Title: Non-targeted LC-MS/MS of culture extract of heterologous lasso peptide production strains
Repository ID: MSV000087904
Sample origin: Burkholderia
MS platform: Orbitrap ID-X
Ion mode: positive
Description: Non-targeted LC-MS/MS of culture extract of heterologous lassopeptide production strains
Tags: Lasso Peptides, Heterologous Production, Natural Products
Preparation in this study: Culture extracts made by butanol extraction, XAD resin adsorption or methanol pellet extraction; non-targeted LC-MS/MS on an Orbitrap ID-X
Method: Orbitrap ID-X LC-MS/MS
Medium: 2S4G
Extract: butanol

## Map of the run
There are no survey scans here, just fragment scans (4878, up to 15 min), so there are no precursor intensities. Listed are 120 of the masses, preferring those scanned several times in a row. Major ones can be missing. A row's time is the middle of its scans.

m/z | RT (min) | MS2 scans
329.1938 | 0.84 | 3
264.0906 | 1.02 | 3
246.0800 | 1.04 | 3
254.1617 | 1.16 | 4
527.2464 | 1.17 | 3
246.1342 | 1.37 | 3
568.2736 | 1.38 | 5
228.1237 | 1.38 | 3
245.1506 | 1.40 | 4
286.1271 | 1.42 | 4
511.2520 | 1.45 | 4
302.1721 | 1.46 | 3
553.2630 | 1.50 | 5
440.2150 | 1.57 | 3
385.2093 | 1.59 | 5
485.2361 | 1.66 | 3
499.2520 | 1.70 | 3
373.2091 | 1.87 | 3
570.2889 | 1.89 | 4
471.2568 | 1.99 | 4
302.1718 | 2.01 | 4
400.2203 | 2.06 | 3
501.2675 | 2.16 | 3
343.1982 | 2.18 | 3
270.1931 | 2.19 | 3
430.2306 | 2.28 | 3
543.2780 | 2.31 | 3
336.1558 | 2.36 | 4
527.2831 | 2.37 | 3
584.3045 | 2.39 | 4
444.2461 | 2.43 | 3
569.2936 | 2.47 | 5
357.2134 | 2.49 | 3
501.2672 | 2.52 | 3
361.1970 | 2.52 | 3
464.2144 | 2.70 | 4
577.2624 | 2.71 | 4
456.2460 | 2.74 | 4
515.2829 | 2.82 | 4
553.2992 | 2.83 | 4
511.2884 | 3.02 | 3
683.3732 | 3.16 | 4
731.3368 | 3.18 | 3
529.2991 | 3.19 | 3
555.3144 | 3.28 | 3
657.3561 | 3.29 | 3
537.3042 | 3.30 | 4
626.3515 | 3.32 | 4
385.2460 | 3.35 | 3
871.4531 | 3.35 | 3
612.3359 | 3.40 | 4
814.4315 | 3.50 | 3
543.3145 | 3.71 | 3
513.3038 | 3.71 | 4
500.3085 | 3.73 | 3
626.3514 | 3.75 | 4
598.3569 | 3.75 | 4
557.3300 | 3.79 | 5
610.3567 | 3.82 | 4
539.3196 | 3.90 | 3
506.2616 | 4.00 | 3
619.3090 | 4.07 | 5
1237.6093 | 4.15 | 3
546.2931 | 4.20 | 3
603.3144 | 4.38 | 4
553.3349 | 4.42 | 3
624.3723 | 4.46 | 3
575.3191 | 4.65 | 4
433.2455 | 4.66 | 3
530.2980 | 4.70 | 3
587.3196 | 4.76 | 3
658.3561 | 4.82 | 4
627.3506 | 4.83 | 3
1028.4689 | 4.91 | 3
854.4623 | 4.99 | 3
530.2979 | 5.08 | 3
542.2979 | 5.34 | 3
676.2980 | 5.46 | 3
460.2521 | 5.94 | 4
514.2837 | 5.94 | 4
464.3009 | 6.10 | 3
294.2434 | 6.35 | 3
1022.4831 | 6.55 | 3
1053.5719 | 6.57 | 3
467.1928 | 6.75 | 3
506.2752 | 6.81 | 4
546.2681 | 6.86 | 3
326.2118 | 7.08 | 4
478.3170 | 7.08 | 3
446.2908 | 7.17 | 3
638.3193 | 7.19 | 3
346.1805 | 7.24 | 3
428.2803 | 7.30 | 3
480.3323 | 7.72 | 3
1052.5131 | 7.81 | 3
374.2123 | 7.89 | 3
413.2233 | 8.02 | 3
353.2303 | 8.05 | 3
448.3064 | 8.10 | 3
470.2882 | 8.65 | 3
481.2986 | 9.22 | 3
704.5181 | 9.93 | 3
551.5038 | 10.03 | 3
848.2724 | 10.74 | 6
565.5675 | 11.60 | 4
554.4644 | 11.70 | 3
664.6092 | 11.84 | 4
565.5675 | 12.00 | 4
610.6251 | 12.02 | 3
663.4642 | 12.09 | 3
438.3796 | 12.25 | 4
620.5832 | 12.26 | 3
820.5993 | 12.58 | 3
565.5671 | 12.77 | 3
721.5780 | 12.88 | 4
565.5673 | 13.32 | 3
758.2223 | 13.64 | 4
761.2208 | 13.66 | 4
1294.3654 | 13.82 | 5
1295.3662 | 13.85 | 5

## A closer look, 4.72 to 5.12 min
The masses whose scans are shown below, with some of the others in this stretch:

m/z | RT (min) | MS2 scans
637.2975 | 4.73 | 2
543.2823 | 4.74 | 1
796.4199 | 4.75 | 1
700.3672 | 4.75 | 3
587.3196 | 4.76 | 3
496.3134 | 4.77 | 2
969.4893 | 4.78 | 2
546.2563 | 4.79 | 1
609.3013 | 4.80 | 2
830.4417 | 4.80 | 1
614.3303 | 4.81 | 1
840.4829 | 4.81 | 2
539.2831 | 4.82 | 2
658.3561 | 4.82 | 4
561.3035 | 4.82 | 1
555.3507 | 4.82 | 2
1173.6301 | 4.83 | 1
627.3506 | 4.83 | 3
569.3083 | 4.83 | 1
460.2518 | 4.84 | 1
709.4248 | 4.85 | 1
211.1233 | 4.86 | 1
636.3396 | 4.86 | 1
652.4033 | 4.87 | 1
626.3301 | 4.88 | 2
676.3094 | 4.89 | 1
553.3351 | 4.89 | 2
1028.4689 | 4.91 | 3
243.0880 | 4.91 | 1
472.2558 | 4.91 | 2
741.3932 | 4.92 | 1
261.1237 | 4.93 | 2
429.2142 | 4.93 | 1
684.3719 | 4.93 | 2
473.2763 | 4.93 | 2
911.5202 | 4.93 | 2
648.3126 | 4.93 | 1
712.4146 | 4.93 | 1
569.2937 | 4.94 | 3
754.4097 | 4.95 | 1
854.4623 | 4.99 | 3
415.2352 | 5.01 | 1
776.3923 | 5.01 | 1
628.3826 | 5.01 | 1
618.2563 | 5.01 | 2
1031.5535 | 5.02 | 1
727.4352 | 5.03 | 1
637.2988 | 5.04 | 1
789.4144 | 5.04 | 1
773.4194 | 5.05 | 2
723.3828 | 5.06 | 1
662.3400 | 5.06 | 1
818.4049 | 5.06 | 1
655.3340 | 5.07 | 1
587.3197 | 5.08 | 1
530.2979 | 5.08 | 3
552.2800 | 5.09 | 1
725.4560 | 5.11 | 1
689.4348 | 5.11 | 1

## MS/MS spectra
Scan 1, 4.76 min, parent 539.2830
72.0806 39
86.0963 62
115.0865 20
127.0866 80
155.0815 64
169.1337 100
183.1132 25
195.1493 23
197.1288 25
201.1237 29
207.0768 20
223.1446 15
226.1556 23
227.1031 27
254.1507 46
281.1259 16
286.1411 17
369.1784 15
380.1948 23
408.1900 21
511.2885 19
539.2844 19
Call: Likely formula C24H38N6O8 ([M+H]+, ion C24H39N6O8+). Estimated probability 0.98. Likely class: Carboxylic acids and derivatives.
Peak assignments:
539.2844: C24H39N6O8+ (precursor)
511.2885: C23H39N6O7+ loss of CO
380.1948: C19H28N2O6+•
281.1259: C14H19NO5+•
254.1507: C12H20N3O3+
226.1556: C11H20N3O2+
223.1446: C12H19N2O2+
207.0768: C10H11N2O3+
201.1237: C9H17N2O3+
197.1288: C10H17N2O2+
195.1493: C11H19N2O+
183.1132: C9H15N2O2+
169.1337: C9H17N2O+
155.0815: C7H11N2O2+
127.0866: C6H11N2O+
115.0865: C5H11N2O+
86.0963: C5H12N+
72.0806: C4H10N+

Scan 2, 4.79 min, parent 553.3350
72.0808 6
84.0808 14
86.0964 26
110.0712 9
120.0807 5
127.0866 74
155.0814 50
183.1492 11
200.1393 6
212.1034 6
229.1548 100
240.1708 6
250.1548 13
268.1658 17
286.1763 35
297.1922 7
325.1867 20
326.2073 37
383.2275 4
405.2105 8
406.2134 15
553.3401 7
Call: Likely formula C26H44N6O7 ([M+H]+, ion C26H45N6O7+). Estimated probability 0.96. Likely class: Polypeptides.
Peak assignments:
553.3401: C26H45N6O7+ (precursor)
406.2134: C24H28N3O3+
405.2105: C15H29N6O7+
326.2073: C16H28N3O4+
325.1867: C15H25N4O4+
286.1763: C13H24N3O4+
268.1658: C13H22N3O3+
250.1548: C13H20N3O2+
240.1708: C12H22N3O2+
229.1548: C11H21N2O3+
212.1034: C9H14N3O3+
200.1393: C9H18N3O2+
183.1492: C10H19N2O+
155.0814: C7H11N2O2+
127.0866: C6H11N2O+
120.0807: C8H10N+
110.0712: C5H8N3+
86.0964: C5H12N+
84.0808: C5H10N+
72.0808: C4H10N+

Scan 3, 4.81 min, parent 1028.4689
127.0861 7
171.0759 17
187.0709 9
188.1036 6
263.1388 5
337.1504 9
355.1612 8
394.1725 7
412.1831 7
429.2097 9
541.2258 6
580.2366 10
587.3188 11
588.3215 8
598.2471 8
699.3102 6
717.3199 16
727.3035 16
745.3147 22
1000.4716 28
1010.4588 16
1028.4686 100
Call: Neutral losses: H2O to 1010.4588, CO to 1000.4716. By mass alone: 171.0759 C7H11N2O3+.

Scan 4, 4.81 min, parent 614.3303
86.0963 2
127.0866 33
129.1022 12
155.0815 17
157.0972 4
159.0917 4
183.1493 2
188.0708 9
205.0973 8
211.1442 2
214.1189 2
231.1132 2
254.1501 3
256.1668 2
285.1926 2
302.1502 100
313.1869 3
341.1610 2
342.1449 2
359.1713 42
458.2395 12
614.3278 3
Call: Likely formula C30H43N7O7 ([M+H]+, ion C30H44N7O7+). Estimated probability 0.98. Likely class: Polypeptides.
Peak assignments:
614.3278: C30H44N7O7+ (precursor)
458.2395: C23H32N5O5+
359.1713: C18H23N4O4+
302.1502: C16H20N3O3+
205.0973: C11H13N2O2+
188.0708: C11H10NO2+
159.0917: C10H11N2+
157.0972: C7H13N2O2+
155.0815: C7H11N2O2+
129.1022: C6H13N2O+
127.0866: C6H11N2O+

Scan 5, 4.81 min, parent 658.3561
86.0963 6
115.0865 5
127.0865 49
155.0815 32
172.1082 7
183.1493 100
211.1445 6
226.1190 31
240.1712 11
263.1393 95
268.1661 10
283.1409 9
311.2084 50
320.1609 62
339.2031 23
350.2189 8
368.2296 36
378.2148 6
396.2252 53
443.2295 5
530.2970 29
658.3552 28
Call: Likely formula C32H47N7O8 ([M+H]+, ion C32H48N7O8+). Estimated probability 0.99. Likely class: Polypeptides.
Peak assignments:
658.3552: C32H48N7O8+ (precursor)
530.2970: C27H40N5O6+
443.2295: C23H31N4O5+
396.2252: C18H30N5O5+
378.2148: C18H28N5O4+
339.2031: C16H27N4O4+
311.2084: C15H27N4O3+
283.1409: C12H19N4O4+
268.1661: C13H22N3O3+
263.1393: C14H19N2O3+
240.1712: C12H22N3O2+
226.1190: C10H16N3O3+
211.1445: C11H19N2O2+
183.1493: C10H19N2O+
172.1082: C7H14N3O2+
155.0815: C7H11N2O2+
127.0865: C6H11N2O+
115.0865: C5H11N2O+
86.0963: C5H12N+

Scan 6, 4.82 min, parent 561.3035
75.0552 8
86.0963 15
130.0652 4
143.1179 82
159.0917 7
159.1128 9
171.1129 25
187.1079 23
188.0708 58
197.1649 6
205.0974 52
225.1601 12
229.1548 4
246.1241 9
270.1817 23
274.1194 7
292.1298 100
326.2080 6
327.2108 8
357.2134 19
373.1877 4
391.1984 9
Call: Likely formula C27H40N6O7 ([M+H]+, ion C27H41N6O7+). Estimated probability 1.00. Likely class: Polypeptides.
Peak assignments:
391.1984: C19H27N4O5+
357.2134: C16H29N4O5+
326.2080: C16H28N3O4+
292.1298: C14H18N3O4+
274.1194: C14H16N3O3+
270.1817: C13H24N3O3+
246.1241: C13H16N3O2+
229.1548: C11H21N2O3+
225.1601: C12H21N2O2+
205.0974: C11H13N2O2+
197.1649: C11H21N2O+
188.0708: C11H10NO2+
187.1079: C8H15N2O3+
171.1129: C8H15N2O2+
159.1128: C7H15N2O2+
159.0917: C10H11N2+
143.1179: C7H15N2O+
86.0963: C5H12N+
75.0552: C2H7N2O+

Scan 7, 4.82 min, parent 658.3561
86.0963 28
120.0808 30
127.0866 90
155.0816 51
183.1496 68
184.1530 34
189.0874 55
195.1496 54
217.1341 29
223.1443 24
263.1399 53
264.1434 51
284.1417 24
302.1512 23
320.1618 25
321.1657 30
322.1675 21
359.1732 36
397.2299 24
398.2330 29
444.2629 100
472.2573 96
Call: Likely formula C32H47N7O8 ([M+H]+, ion C32H48N7O8+). Estimated probability 0.90. Likely class: Polypeptides. This scan alone may not settle the call.
Peak assignments:
398.2330: C24H32NO4+
397.2299: C15H33N4O8+
321.1657: C13H25N2O7+
284.1417: C18H20O3+•
264.1434: C11H22NO6+
263.1399: C14H19N2O3+
223.1443: C12H19N2O2+
217.1341: C13H17N2O+
195.1496: C11H19N2O+
189.0874: C7H13N2O4+
183.1496: C10H19N2O+
155.0816: C7H11N2O2+
127.0866: C6H11N2O+
120.0808: C8H10N+
86.0963: C5H12N+

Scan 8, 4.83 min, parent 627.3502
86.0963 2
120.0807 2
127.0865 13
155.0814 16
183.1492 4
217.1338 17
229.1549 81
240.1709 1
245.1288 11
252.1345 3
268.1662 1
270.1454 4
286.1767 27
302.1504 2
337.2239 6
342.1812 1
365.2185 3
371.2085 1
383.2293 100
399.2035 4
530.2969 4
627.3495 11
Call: Likely Isoleucine, L-prolyl-phenylalanyl-prolylglycyl-prolyl-, CCC(C)C(NC(=O)C1CCCN1C(=O)CNC(=O)C1CCCN1C(=O)C(Cc1ccccc1)NC(=O)C1CCCN1)C(=O)O or a close isomer (C32H46N6O7, [M+H]+). Estimated probability 0.72. Likely class: Polypeptides.
Peak assignments:
627.3495: C32H47N6O7+ (precursor)
530.2969: C27H40N5O6+ loss of C5H7NO
399.2035: C21H27N4O4+
383.2293: C18H31N4O5+
337.2239: C17H29N4O3+
286.1767: C13H24N3O4+
245.1288: C14H17N2O2+
229.1549: C11H21N2O3+
217.1338: C13H17N2O+
155.0814: C7H11N2O2+
127.0865: C6H11N2O+

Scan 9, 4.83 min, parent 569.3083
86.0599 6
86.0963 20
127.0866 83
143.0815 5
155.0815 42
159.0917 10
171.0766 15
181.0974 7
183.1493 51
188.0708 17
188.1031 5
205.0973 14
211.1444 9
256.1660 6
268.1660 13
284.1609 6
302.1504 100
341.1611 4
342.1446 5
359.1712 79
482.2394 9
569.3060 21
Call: Likely formula C29H40N6O6 ([M+H]+, ion C29H41N6O6+). Estimated probability 0.99. Likely class: Polypeptides.
Peak assignments:
569.3060: C29H41N6O6+ (precursor)
482.2394: C25H32N5O5+ loss of C4H9NO
359.1712: C18H23N4O4+
342.1446: C18H20N3O4+
302.1504: C16H20N3O3+
284.1609: C13H22N3O4+
268.1660: C13H22N3O3+
256.1660: C12H22N3O3+
211.1444: C11H19N2O2+
205.0973: C11H13N2O2+
188.1031: C7H14N3O3+
188.0708: C11H10NO2+
183.1493: C10H19N2O+
181.0974: C9H13N2O2+
171.0766: C7H11N2O3+
159.0917: C10H11N2+
155.0815: C7H11N2O2+
143.0815: C6H11N2O2+
127.0866: C6H11N2O+
86.0963: C5H12N+
86.0599: C4H8NO+

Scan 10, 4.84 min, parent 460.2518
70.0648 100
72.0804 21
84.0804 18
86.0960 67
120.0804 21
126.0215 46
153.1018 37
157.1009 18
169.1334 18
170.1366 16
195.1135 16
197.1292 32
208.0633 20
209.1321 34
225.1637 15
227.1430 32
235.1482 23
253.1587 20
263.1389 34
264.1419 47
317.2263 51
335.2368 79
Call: By mass alone: 157.1009 C12H13+, 120.0804 C8H10N+, 86.0960 C5H12N+, 84.0804 C5H10N+, 72.0804 C4H10N+, 70.0648 C4H8N+. Possible markers: 120.0804 (phenylalanine immonium), 86.0960 (leucine or isoleucine immonium), 84.0804 (lysine or pipecolate immonium).

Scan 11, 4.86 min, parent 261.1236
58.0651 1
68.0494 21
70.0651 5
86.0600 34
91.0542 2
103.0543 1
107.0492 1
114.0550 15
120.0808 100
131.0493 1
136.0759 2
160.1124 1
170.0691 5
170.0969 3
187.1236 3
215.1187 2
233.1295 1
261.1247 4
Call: Formula C14H16N2O3, ion [M+H]+. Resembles cyclo(Phe-4-Hyp) (O=C1NC(Cc2ccccc2)C(=O)N2CC(O)CC12) but not peak for peak; possibly an isomer. Compound class: Organic acids and derivatives / Carboxylic acids and derivatives.
Peak assignments:
261.1247: C14H17N2O3+ (precursor)
215.1187: C13H15N2O+ loss of CH2O2
187.1236: C12H15N2+ loss of C2H2O3
160.1124: C11H14N+
131.0493: C9H7O+
120.0808: C8H10N+
114.0550: C5H8NO2+
103.0543: C8H7+
91.0542: C7H7+
86.0600: C4H8NO+
70.0651: C4H8N+
68.0494: C4H6N+
58.0651: C3H8N+

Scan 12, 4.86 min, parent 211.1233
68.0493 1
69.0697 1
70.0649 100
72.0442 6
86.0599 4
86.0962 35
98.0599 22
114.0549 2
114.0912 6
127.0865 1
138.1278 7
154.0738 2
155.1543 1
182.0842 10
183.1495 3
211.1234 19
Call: Likely formula C14H14N2 ([M+H]+, ion C14H15N2+). Estimated probability 0.97.
Chance of each structure for C14H14N2 [M+H]+:
1-propyl-9H-pyrido[3,4-b]indole, CCCc1nccc2c1[nH]c1ccccc12, p=0.27
3-Amino-9-ethylcarbazole, CCn1c2ccccc2c2cc(N)ccc21, p=0.26
something else, p=0.47
Peak assignments:
211.1234: C14H15N2+ (precursor)
70.0649: C4H8N+

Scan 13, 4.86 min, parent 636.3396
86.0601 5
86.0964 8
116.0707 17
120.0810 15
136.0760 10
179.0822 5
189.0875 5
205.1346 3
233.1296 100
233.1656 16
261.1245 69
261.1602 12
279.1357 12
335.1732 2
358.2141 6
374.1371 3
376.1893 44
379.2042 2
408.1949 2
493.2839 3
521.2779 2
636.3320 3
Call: Likely formula C34H45N5O7 ([M+H]+, ion C34H46N5O7+). Estimated probability 1.00.
Chance of each structure for C34H45N5O7 [M+H]+:
CC(C)CC(NC(=O)C(N)Cc1ccccc1)C(=O)N1CCCC1C(=O)NC(Cc1ccc(O)cc1)C(=O)N1CCCC1C(=O)O (in silico), p=0.06
CCC(C)C(NC(=O)C(N)Cc1ccccc1)C(=O)N1CCCC1C(=O)NC(Cc1ccc(O)cc1)C(=O)N1CCCC1C(=O)O (in silico), p=0.05
something else, p=0.89
Peak assignments:
636.3320: C34H46N5O7+ (precursor)
279.1357: C17H17N3O+•
261.1602: C15H21N2O2+
261.1245: C14H17N2O3+
233.1656: C14H21N2O+
233.1296: C13H17N2O2+
189.0875: C7H13N2O4+
179.0822: C9H11N2O2+
136.0760: C8H10NO+
120.0810: C8H10N+
116.0707: C5H10NO2+
86.0964: C5H12N+
86.0601: C4H8NO+

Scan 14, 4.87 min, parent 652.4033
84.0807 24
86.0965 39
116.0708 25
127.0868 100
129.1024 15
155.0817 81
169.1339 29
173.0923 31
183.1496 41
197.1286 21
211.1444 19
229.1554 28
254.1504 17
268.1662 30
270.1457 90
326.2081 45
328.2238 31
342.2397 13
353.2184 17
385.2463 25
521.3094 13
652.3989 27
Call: Likely formula C31H53N7O8 ([M+H]+, ion C31H54N7O8+). Estimated probability 0.78.
Peak assignments:
652.3989: C31H54N7O8+ (precursor)
268.1662: C13H22N3O3+
254.1504: C12H20N3O3+
229.1554: C11H21N2O3+
211.1444: C11H19N2O2+
197.1286: C10H17N2O2+
183.1496: C10H19N2O+
173.0923: C7H13N2O3+
169.1339: C9H17N2O+
155.0817: C7H11N2O2+
129.1024: C6H13N2O+
127.0868: C6H11N2O+
116.0708: C5H10NO2+
86.0965: C5H12N+
84.0807: C5H10N+

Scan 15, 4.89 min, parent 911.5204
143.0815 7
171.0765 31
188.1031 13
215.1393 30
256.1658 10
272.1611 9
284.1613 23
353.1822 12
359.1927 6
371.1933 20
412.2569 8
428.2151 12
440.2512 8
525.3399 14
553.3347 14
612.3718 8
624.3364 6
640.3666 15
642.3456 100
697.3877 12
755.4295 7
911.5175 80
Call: By mass alone: 171.0765 C7H11N2O3+, 143.0815 C6H11N2O2+.

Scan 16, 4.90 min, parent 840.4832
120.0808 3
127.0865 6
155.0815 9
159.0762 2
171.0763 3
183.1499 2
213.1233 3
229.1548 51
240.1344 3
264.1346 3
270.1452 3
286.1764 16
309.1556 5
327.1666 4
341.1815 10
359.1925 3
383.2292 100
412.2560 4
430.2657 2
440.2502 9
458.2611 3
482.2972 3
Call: By mass alone: 155.0815 C7H11N2O2+, 127.0865 C6H11N2O+.

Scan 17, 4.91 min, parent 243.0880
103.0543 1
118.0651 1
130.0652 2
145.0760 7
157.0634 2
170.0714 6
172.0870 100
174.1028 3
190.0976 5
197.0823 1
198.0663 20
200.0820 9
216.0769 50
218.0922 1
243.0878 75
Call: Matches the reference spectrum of lumichrome. Formula C12H10N4O2, ion [M+H]+, structure Cc1cc2nc3nc(O)nc(O)c3nc2cc1C. Compound class: Pteridines and derivatives.
Peak assignments:
243.0878: C12H11N4O2+ (precursor)
216.0769: C11H10N3O2+ loss of HCN
200.0820: C11H10N3O+ loss of HNCO
198.0663: C11H8N3O+ loss of CH3NO
172.0870: C10H10N3+ loss of C2HNO2
170.0714: C10H8N3+ loss of C2H3NO2
145.0760: C9H9N2+ loss of C3H2N2O2
130.0652: C9H8N+
118.0651: C8H8N+
103.0543: C8H7+

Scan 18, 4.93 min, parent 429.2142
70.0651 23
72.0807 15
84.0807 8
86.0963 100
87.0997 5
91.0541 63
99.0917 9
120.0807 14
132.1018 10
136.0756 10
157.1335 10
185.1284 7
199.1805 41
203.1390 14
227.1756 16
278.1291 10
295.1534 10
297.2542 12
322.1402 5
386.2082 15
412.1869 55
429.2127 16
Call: Formula candidates: C22H29N4O5+, score 0.81. Under C22H29N4O5+: fragments: 412.1869 C22H26N3O5+, 386.2082 C21H28N3O4+, 322.1402 C15H20N3O5+, 295.1534 C16H23O5+, 278.1291 C17H16N3O+, 227.1756 C12H23N2O2+, 203.1390 C9H19N2O3+, 199.1805 C11H23N2O+, 185.1284 C9H17N2O2+, 157.1335 C8H17N2O+, 136.0756 C8H10NO+, 132.1018 C6H14NO2+, 120.0807 C8H10N+, 99.0917 C5H11N2+, 91.0541 C7H7+, 86.0963 C5H12N+, 84.0807 C5H10N+, 72.0807 C4H10N+, 70.0651 C4H8N+. Neutral losses: NH3 to 412.1869, HNCO to 386.2082.

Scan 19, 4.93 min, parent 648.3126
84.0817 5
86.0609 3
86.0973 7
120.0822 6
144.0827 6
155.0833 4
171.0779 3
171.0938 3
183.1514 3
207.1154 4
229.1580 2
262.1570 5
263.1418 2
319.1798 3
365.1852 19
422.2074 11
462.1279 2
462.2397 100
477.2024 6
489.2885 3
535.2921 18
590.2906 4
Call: Likely formula C31H43N7O7 ([M+Na]+, ion C31H43N7NaO7+). Another ion of the same compound would help confirm this. Estimated probability 0.78.
Peak assignments:
535.2921: C30H39N4O5+
262.1570: C17H21NNa+
86.0973: C5H12N+
84.0817: C5H10N+

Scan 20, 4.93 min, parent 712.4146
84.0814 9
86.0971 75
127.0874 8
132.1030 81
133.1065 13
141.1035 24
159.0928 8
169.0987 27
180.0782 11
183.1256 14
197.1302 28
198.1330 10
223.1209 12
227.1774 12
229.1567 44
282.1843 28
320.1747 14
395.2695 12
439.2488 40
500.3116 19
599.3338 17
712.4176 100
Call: By mass alone: 86.0971 C5H12N+, 84.0814 C5H10N+. Possible markers: 86.0971 (leucine or isoleucine immonium).

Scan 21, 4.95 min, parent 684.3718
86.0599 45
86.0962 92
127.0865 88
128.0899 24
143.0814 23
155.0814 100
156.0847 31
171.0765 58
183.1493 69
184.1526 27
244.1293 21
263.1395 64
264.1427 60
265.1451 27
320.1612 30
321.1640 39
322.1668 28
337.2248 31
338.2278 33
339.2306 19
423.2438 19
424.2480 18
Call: Likely formula C34H49N7O8 ([M+H]+, ion C34H50N7O8+). Estimated probability 0.91. Likely class: Polypeptides. This scan alone may not settle the call.
Chance of each structure for C34H49N7O8 [M+H]+:
CC(C)CC(NC(=O)C1CCCN1C(=O)CNC(=O)C1CCCN1)C(=O)NCC(=O)N1CCCC1C(=O)NC(Cc1ccccc1)C(=O)O (in silico), p=0.06
CCC(C)C(NC(=O)C1CCCN1C(=O)CNC(=O)C1CCCN1)C(=O)NCC(=O)N1CCCC1C(=O)NC(Cc1ccccc1)C(=O)O (in silico), p=0.05
something else, p=0.89
Peak assignments:
424.2480: C26H34NO4+
338.2278: C14H32N3O6+
322.1668: C18H20N5O+
321.1640: C25H21+
263.1395: C14H19N2O3+
244.1293: C10H18N3O4+
183.1493: C10H19N2O+
171.0765: C7H11N2O3+
155.0814: C7H11N2O2+
143.0814: C6H11N2O2+
127.0865: C6H11N2O+
86.0962: C5H12N+
86.0599: C4H8NO+

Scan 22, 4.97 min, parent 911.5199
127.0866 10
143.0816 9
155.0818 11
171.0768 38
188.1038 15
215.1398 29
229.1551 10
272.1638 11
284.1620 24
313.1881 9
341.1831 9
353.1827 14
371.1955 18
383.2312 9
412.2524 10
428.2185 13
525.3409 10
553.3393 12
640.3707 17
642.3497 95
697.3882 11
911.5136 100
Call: By mass alone: 171.0768 C7H11N2O3+, 155.0818 C7H11N2O2+, 143.0816 C6H11N2O2+, 127.0866 C6H11N2O+.

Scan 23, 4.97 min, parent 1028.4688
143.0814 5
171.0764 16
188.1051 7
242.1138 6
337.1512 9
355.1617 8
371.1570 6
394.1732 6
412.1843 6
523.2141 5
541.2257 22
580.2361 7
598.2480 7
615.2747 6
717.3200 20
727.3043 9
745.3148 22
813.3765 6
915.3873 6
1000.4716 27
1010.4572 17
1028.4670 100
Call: Neutral losses: H2O to 1010.4572, CO to 1000.4716. By mass alone: 171.0764 C7H11N2O3+, 143.0814 C6H11N2O2+.

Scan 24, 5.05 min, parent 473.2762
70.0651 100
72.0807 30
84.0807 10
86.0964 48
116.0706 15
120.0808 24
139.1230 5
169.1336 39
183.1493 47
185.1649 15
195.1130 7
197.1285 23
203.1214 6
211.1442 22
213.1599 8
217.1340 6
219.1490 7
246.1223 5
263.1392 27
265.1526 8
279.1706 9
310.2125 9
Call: Likely formula C25H36N4O5 ([M+H]+, ion C25H37N4O5+). Estimated probability 0.92. Likely class: Polypeptides.
Chance of each structure for C25H36N4O5 [M+H]+:
CCC(C)C(N)C(=O)N1CCCC1C(=O)N1CCCC1C(=O)NC(Cc1ccccc1)C(=O)O (in silico), p=0.12
CC(C)CC(N)C(=O)N1CCCC1C(=O)N1CCCC1C(=O)NC(Cc1ccccc1)C(=O)O (in silico), p=0.06
something else, p=0.82
Peak assignments:
310.2125: C16H28N3O3+
279.1706: C15H23N2O3+
263.1392: C14H19N2O3+
219.1490: C13H19N2O+
217.1340: C13H17N2O+
213.1599: C11H21N2O2+
211.1442: C11H19N2O2+
197.1285: C10H17N2O2+
195.1130: C10H15N2O2+
185.1649: C10H21N2O+
183.1493: C10H19N2O+
169.1336: C9H17N2O+
139.1230: C8H15N2+
120.0808: C8H10N+
116.0706: C5H10NO2+
86.0964: C5H12N+
84.0807: C5H10N+
72.0807: C4H10N+
70.0651: C4H8N+

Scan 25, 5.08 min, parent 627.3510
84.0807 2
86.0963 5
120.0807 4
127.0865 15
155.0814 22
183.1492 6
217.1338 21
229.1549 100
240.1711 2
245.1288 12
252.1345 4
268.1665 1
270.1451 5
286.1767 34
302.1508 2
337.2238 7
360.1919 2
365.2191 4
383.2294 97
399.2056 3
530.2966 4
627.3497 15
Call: Likely Isoleucine, L-prolyl-phenylalanyl-prolylglycyl-prolyl-, CCC(C)C(NC(=O)C1CCCN1C(=O)CNC(=O)C1CCCN1C(=O)C(Cc1ccccc1)NC(=O)C1CCCN1)C(=O)O or a close isomer (C32H46N6O7, [M+H]+). Estimated probability 0.72. Likely class: Polypeptides.
Peak assignments:
627.3497: C32H47N6O7+ (precursor)
383.2294: C18H31N4O5+
337.2238: C17H29N4O3+
286.1767: C13H24N3O4+
270.1451: C12H20N3O4+
245.1288: C14H17N2O2+
229.1549: C11H21N2O3+
217.1338: C13H17N2O+
183.1492: C10H19N2O+
155.0814: C7H11N2O2+
127.0865: C6H11N2O+
86.0963: C5H12N+

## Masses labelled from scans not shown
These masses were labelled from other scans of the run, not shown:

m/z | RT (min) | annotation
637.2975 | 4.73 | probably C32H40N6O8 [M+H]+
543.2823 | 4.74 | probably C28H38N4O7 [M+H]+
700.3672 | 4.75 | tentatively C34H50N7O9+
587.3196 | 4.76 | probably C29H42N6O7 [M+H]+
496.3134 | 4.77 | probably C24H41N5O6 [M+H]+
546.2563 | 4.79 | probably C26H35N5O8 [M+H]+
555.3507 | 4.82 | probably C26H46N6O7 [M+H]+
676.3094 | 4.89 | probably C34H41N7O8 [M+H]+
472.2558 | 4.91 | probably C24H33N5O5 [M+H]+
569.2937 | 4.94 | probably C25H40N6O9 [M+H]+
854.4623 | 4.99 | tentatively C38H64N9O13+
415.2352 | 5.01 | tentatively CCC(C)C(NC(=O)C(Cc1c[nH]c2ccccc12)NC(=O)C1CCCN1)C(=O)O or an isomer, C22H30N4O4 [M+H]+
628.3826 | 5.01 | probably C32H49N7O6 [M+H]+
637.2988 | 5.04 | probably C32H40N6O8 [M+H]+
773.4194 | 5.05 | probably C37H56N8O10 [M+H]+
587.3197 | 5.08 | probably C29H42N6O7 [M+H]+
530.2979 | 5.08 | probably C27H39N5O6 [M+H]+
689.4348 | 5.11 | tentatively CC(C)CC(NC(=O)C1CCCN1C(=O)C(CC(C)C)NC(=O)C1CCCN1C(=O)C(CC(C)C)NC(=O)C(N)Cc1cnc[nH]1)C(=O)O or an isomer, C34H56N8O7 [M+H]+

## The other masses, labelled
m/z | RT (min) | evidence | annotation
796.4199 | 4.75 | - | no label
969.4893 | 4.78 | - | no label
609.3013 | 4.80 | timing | probably [M+Na]+ of the molecule that gives 587.3196 (C29H42N6O7)
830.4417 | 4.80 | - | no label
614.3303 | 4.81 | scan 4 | probably C30H43N7O7 [M+H]+
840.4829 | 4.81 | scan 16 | no label
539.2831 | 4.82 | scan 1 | probably C24H38N6O8 [M+H]+
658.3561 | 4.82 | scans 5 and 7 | probably C32H47N7O8 [M+H]+
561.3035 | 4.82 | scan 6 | probably C27H40N6O7 [M+H]+
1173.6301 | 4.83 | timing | probably [2M+H]+ of the molecule that gives 587.3196 (C29H42N6O7)
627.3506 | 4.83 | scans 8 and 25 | likely Isoleucine, L-prolyl-phenylalanyl-prolylglycyl-prolyl- or an isomer, C32H46N6O7 [M+H]+
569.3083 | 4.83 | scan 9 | probably C29H40N6O6 [M+H]+
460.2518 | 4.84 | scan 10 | no label
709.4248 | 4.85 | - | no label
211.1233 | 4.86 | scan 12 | probably C14H14N2 [M+H]+
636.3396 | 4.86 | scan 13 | probably C34H45N5O7 [M+H]+
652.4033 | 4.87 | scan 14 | probably C31H53N7O8 [M+H]+
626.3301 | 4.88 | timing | probably [M+H]+ of the molecule that gives 648.3126 (C31H43N7O7)
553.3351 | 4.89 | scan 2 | probably C26H44N6O7 [M+H]+
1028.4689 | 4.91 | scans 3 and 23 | no label
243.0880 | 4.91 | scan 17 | putatively lumichrome, C12H10N4O2 [M+H]+
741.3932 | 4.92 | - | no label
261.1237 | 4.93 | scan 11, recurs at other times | tentatively cyclo(Phe-4-Hyp) or an isomer, C14H16N2O3 [M+H]+ (perhaps background, or a peak's tail)
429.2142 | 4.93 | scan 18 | no label
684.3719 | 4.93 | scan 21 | probably C34H49N7O8 [M+H]+
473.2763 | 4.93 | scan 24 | probably C25H36N4O5 [M+H]+
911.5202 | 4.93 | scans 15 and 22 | no label
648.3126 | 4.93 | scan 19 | probably C31H43N7O7 [M+Na]+
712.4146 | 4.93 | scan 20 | no label
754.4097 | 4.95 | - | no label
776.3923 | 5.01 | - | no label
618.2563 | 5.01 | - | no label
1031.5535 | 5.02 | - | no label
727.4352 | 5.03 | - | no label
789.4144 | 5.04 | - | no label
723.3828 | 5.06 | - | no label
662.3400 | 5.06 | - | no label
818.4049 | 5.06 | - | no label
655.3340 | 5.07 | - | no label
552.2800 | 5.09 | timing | probably [M+Na]+ of the molecule that gives 530.2979 (C27H39N5O6)
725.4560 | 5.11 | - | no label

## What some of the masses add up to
- At 4.76 min, 3 masses probably come from one molecule, C29H42N6O7: 587.3196 [M+H]+, 609.3013 [M+Na]+ and 1173.6301 [2M+H]+.
- At 4.93 min, 2 masses probably come from one molecule, C31H43N7O7: 648.3126 [M+Na]+ and 626.3301 [M+H]+.
- At 5.08 min, 2 masses probably come from one molecule, C27H39N5O6: 530.2979 [M+H]+ and 552.2800 [M+Na]+.